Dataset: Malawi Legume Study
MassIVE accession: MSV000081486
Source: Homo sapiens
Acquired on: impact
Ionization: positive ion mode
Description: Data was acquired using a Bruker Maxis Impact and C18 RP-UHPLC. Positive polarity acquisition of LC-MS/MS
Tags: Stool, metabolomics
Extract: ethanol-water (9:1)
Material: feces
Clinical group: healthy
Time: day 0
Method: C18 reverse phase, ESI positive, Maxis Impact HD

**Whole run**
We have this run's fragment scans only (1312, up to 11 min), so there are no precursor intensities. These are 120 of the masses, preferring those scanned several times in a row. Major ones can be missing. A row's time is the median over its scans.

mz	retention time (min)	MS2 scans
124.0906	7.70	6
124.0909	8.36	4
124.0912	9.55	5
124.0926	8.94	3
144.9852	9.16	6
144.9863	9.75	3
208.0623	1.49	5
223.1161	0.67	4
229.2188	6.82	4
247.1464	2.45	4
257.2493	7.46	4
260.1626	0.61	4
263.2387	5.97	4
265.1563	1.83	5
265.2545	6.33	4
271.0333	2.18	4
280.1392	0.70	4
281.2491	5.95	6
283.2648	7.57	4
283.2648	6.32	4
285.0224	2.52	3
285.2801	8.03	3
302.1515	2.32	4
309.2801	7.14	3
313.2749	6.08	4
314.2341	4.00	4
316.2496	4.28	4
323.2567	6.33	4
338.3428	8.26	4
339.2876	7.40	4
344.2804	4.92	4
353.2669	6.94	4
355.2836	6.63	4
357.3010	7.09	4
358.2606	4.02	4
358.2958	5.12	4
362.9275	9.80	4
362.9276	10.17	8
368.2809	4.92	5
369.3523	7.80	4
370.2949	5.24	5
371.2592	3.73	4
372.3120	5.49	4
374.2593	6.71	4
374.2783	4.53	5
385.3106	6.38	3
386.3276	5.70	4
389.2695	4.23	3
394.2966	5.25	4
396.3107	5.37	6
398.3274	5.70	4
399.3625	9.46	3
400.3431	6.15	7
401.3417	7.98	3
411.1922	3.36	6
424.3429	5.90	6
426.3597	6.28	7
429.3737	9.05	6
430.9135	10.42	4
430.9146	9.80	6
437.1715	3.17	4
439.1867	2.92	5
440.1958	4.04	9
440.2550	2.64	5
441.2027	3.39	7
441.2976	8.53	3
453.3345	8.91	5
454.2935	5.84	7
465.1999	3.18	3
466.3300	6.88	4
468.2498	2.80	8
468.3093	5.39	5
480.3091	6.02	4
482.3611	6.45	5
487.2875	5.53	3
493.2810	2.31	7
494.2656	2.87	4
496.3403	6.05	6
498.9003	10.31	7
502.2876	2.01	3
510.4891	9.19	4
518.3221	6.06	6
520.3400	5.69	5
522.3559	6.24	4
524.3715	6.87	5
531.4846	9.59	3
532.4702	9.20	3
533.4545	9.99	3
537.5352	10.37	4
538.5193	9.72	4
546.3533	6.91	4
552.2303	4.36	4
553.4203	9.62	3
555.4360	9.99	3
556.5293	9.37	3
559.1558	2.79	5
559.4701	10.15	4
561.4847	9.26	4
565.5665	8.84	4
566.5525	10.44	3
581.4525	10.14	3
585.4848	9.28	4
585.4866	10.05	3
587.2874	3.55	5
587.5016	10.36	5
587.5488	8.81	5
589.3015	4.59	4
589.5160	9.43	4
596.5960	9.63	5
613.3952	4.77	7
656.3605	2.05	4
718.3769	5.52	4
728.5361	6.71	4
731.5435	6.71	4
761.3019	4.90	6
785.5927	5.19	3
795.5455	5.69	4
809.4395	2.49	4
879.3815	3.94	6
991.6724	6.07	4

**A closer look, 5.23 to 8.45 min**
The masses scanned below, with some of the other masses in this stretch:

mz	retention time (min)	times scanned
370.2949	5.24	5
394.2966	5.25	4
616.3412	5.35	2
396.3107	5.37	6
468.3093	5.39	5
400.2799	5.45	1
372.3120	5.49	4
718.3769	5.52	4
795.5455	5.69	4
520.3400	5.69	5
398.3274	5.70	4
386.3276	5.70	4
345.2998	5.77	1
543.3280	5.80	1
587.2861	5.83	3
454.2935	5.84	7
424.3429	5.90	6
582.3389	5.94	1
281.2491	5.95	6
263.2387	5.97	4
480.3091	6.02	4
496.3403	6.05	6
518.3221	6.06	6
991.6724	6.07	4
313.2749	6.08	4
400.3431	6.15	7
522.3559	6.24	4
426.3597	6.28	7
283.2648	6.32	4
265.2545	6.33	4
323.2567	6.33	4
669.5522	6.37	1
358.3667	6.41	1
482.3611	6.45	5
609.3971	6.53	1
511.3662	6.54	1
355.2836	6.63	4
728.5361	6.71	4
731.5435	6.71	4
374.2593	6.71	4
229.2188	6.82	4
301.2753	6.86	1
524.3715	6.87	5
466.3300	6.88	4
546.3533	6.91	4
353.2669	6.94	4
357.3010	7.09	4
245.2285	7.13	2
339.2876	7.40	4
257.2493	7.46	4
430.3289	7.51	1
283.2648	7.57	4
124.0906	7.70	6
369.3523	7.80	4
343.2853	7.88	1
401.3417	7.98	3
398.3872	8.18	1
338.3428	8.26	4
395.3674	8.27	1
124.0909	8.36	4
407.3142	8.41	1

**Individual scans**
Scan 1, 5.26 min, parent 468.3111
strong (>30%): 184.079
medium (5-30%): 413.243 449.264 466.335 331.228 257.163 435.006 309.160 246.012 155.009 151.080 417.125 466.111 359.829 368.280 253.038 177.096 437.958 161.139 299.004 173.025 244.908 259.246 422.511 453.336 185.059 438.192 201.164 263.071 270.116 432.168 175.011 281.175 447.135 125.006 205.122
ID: Best ion formula, uncertain: C22H47NO7P+. Much of the strong signal is not assigned to this ion.

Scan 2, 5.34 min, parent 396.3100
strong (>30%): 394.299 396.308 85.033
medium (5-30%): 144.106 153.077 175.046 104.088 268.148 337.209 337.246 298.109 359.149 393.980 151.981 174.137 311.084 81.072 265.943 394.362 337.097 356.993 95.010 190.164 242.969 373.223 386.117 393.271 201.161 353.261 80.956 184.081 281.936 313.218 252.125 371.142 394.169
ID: Best ion formula, uncertain: C23H42NO4+.

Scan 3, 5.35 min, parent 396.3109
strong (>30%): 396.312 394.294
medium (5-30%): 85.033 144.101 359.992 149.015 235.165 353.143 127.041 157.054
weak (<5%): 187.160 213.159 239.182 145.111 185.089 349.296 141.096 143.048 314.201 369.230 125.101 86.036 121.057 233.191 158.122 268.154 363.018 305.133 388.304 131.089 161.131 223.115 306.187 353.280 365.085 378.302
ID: Best ion formula, uncertain: C23H42NO4+.

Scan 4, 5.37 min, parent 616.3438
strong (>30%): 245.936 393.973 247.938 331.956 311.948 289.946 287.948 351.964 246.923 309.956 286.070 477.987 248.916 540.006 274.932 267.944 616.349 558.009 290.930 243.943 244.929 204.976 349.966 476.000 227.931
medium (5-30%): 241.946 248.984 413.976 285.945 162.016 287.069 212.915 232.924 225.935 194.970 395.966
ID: Best ion formula, uncertain: C27H55NO12P+. This scan alone may not settle the call. Much of the strong signal is not assigned to this ion.

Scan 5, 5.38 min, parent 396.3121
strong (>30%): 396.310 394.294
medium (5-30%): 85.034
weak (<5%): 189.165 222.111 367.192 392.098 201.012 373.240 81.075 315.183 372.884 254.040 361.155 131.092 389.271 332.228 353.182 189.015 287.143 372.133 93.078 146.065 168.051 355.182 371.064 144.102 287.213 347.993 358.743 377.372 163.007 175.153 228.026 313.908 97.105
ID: Best ion formula, uncertain: C23H42NO4+.

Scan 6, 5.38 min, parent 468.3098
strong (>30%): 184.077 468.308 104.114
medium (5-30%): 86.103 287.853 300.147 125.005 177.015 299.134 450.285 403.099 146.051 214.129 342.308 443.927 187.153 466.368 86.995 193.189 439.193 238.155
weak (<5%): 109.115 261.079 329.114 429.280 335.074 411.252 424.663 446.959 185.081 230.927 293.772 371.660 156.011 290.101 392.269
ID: Best ion formula, uncertain: C22H47NO7P+. Estimated probability 0.84. Class: Glycerophospholipids.
Peaks: 177.015 = C2H10O7P+; 184.077 = C12H10NO+; 238.155 = C10H25NO3P+; 411.252 = C19H40O7P+ loss of C3H7N; 468.308 = precursor

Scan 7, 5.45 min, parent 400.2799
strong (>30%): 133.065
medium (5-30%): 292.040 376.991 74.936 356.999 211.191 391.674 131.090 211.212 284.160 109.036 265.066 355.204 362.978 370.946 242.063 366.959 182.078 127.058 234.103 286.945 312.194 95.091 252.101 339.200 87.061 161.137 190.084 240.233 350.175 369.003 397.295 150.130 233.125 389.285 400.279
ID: Best ion formula, uncertain: C20H38N3O5+. This scan alone may not settle the call. Estimated probability 0.59.
Peaks: 133.065 = C9H9O+; 182.078 = C4H12N3O5+; 240.233 = C15H30NO+ loss of C5H8N2O4; 284.160 = C13H22N3O4+ loss of C7H16O; 400.279 = precursor
Candidates for C20H37N3O5 [M+H]+, with the chance of each: CCCCCCCCCCCCCC(=O)NCC(=O)NC(CC(N)=O)C(=O)O, p=0.21; none of these, p=0.79

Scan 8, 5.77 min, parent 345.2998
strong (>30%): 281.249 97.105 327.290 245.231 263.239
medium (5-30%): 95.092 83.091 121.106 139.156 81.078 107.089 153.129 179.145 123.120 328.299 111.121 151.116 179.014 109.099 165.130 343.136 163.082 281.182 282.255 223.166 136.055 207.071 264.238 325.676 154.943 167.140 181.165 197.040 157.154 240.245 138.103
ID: Composition C20H41O4+; not identified further. Much of the strong signal is not assigned to this ion.

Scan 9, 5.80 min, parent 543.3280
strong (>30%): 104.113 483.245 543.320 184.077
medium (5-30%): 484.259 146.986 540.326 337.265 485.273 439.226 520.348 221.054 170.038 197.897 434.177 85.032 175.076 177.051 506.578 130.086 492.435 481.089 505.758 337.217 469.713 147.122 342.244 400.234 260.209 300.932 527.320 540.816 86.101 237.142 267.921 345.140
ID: Best ion formula, uncertain: C26H50NNaO7P+. What was isolated is the M+1 isotope of that ion. Estimated probability 0.73.

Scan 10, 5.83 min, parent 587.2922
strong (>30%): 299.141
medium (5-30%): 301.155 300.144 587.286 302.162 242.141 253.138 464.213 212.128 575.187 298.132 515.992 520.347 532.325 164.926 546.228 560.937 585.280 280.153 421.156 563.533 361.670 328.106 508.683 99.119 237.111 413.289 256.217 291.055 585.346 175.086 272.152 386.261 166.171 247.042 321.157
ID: Best ion formula, uncertain: C33H39N4O6+. This scan alone may not settle the call. Estimated probability 0.74.
Peaks: 175.086 = C10H11N2O+; 212.128 = C11H18NO3+; 253.138 = C9H21N2O6+; 301.155 = C17H21N2O3+; 302.162 = C14H24NO6+; 321.157 = C15H21N4O4+; 328.106 = C20H14N3O2+; 386.261 = C26H32N3+

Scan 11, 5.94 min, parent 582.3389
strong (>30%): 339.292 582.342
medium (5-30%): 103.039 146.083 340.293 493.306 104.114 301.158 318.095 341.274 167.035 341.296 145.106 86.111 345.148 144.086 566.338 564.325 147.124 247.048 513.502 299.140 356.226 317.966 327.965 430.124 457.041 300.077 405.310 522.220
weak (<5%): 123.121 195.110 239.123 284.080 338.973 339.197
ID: Best ion formula, uncertain: C27H53NO10P+. This scan alone may not settle the call. Estimated probability 0.71.
Peaks: 103.039 = C4H7O3+; 167.035 = C8H7O4+; 299.140 = C15H24O4P+; 300.077 = C16H15NO3P+; 405.310 = C22H46O4P+ loss of C5H7NO6; 582.342 = precursor

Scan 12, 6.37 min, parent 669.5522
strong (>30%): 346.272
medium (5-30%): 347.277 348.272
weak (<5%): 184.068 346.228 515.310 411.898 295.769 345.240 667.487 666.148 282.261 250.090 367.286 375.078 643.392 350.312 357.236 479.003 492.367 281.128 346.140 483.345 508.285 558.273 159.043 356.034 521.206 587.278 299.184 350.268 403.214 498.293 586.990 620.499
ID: Best ion formula, uncertain: C40H74N2NaO4+. This scan alone may not settle the call. Estimated probability 0.84.

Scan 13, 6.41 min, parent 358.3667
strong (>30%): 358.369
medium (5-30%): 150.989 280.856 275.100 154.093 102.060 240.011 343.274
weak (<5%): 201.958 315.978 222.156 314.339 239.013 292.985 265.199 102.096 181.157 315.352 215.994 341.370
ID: Best ion formula, uncertain: C22H48NO2+. This scan alone may not settle the call.

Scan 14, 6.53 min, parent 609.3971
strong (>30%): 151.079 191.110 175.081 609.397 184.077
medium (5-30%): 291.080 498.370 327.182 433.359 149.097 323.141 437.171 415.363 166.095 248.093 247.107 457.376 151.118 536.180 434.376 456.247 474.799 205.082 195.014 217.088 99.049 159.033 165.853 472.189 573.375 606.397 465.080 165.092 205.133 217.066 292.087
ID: Formula: undetermined. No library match.

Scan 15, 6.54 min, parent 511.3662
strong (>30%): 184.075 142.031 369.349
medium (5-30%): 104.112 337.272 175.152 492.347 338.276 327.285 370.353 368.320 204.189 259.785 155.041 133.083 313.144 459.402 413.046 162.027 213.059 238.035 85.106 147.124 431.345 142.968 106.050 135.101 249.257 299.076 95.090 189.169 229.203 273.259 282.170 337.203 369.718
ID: Formula: undetermined. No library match.

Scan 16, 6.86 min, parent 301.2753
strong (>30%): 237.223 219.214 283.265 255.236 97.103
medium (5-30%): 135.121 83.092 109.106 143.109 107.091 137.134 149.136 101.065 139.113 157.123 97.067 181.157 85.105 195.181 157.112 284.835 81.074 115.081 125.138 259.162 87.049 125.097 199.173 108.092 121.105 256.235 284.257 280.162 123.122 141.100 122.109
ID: Best ion formula, uncertain: C18H37O3+. Much of the strong signal is not assigned to this ion.

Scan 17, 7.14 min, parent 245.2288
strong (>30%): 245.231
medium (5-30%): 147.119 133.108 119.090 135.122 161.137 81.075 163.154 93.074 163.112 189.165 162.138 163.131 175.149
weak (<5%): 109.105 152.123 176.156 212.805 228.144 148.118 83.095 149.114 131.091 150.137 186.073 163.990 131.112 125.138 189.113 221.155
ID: Neutral losses: C4H8 to 189.165. Formula: undetermined. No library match.

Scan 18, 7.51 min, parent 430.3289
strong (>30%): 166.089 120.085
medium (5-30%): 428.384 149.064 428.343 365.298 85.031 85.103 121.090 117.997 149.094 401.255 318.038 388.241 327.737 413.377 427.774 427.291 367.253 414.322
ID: Composition C27H44NO3+; not identified further. This scan alone may not settle the call. Much of the strong signal is not assigned to this ion.

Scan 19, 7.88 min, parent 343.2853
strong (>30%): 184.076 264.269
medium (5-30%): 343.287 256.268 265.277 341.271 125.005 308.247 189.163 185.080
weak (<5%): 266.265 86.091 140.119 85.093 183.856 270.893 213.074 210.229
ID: Candidate ion formulas, none certain: C21H35N4+ 0.35. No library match.

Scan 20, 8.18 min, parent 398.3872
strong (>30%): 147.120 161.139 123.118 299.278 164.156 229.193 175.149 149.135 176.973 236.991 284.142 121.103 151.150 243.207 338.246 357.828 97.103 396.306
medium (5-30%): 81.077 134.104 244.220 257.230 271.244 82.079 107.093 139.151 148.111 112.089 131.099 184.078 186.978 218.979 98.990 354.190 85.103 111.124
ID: Formula: undetermined. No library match.

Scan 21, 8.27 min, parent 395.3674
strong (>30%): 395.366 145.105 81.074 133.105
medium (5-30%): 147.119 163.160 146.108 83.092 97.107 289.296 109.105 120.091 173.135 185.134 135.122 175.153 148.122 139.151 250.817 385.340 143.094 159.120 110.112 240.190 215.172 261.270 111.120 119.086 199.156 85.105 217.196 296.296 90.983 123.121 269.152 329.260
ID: Best ion formula, uncertain: C29H47+. This scan alone may not settle the call. Much of the strong signal is not assigned to this ion.

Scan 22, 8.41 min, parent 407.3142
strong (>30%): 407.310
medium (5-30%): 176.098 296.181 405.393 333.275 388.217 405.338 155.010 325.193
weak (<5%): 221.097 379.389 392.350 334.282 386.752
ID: Best ion formula, uncertain: C23H44NaO4+. Another ion of the same compound would help confirm this.

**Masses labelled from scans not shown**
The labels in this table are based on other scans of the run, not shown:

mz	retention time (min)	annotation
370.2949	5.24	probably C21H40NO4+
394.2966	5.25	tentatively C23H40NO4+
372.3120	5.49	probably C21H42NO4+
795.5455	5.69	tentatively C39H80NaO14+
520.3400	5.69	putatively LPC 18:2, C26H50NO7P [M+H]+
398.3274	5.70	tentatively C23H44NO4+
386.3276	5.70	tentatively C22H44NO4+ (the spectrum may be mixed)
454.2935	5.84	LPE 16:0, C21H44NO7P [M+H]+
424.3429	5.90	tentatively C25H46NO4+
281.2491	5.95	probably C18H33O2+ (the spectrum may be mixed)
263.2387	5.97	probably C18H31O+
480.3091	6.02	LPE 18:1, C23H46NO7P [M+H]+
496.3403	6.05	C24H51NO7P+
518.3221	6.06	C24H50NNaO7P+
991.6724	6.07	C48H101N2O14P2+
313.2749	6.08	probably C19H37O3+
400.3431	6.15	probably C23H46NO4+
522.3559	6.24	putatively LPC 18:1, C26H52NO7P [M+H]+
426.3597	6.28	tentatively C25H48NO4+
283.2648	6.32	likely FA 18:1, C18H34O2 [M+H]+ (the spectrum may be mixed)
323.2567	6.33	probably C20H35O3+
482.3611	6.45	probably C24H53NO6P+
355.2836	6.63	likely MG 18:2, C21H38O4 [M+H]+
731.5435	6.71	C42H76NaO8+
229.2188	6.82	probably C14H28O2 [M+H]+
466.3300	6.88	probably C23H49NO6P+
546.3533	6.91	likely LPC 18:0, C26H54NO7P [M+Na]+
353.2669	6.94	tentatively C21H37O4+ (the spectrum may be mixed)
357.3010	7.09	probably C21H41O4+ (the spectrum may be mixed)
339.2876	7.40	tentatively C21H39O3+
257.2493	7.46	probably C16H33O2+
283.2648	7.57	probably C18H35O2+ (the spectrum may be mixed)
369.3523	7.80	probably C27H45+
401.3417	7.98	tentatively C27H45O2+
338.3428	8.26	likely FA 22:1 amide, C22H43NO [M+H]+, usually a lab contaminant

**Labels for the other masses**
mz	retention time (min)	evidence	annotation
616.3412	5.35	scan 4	tentatively C27H55NO12P+ (the spectrum may be mixed)
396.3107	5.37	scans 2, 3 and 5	tentatively C23H42NO4+
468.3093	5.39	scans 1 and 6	tentatively C22H47NO7P+ (the spectrum may be mixed)
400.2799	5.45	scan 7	tentatively C20H38N3O5+
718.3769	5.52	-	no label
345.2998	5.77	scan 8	probably C20H41O4+ (the spectrum may be mixed)
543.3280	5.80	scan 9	perhaps an isotope peak of C26H50NNaO7P+
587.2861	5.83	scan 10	tentatively C33H39N4O6+
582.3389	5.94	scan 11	tentatively C27H53NO10P+
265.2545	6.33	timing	probably [M+H-H2O]+ of the molecule that gives 283.2648 (likely FA 18:1)
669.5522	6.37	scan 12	tentatively C40H74N2NaO4+
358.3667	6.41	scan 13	tentatively C22H48NO2+
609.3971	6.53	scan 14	no label
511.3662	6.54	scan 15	no label
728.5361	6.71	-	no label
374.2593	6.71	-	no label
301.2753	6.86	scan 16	tentatively C18H37O3+ (the spectrum may be mixed)
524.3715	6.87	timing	probably [M+H]+ of the molecule that gives 546.3533 (likely LPC 18:0)
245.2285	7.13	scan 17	no label
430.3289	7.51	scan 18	probably C27H44NO3+ (the spectrum may be mixed)
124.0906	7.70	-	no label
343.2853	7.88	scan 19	no label
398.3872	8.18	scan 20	no label
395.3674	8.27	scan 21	tentatively C29H47+ (the spectrum may be mixed)
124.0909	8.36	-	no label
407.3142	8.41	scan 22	tentatively C23H44NaO4+

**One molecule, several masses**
- At 6.32 min, 2 masses probably come from one molecule, likely FA 18:1 (C18H34O2): 283.2648 [M+H]+ and 265.2545 [M+H-H2O]+.
- At 6.91 min, 2 masses probably come from one molecule, likely LPC 18:0 (C26H54NO7P): 546.3533 [M+Na]+ and 524.3715 [M+H]+.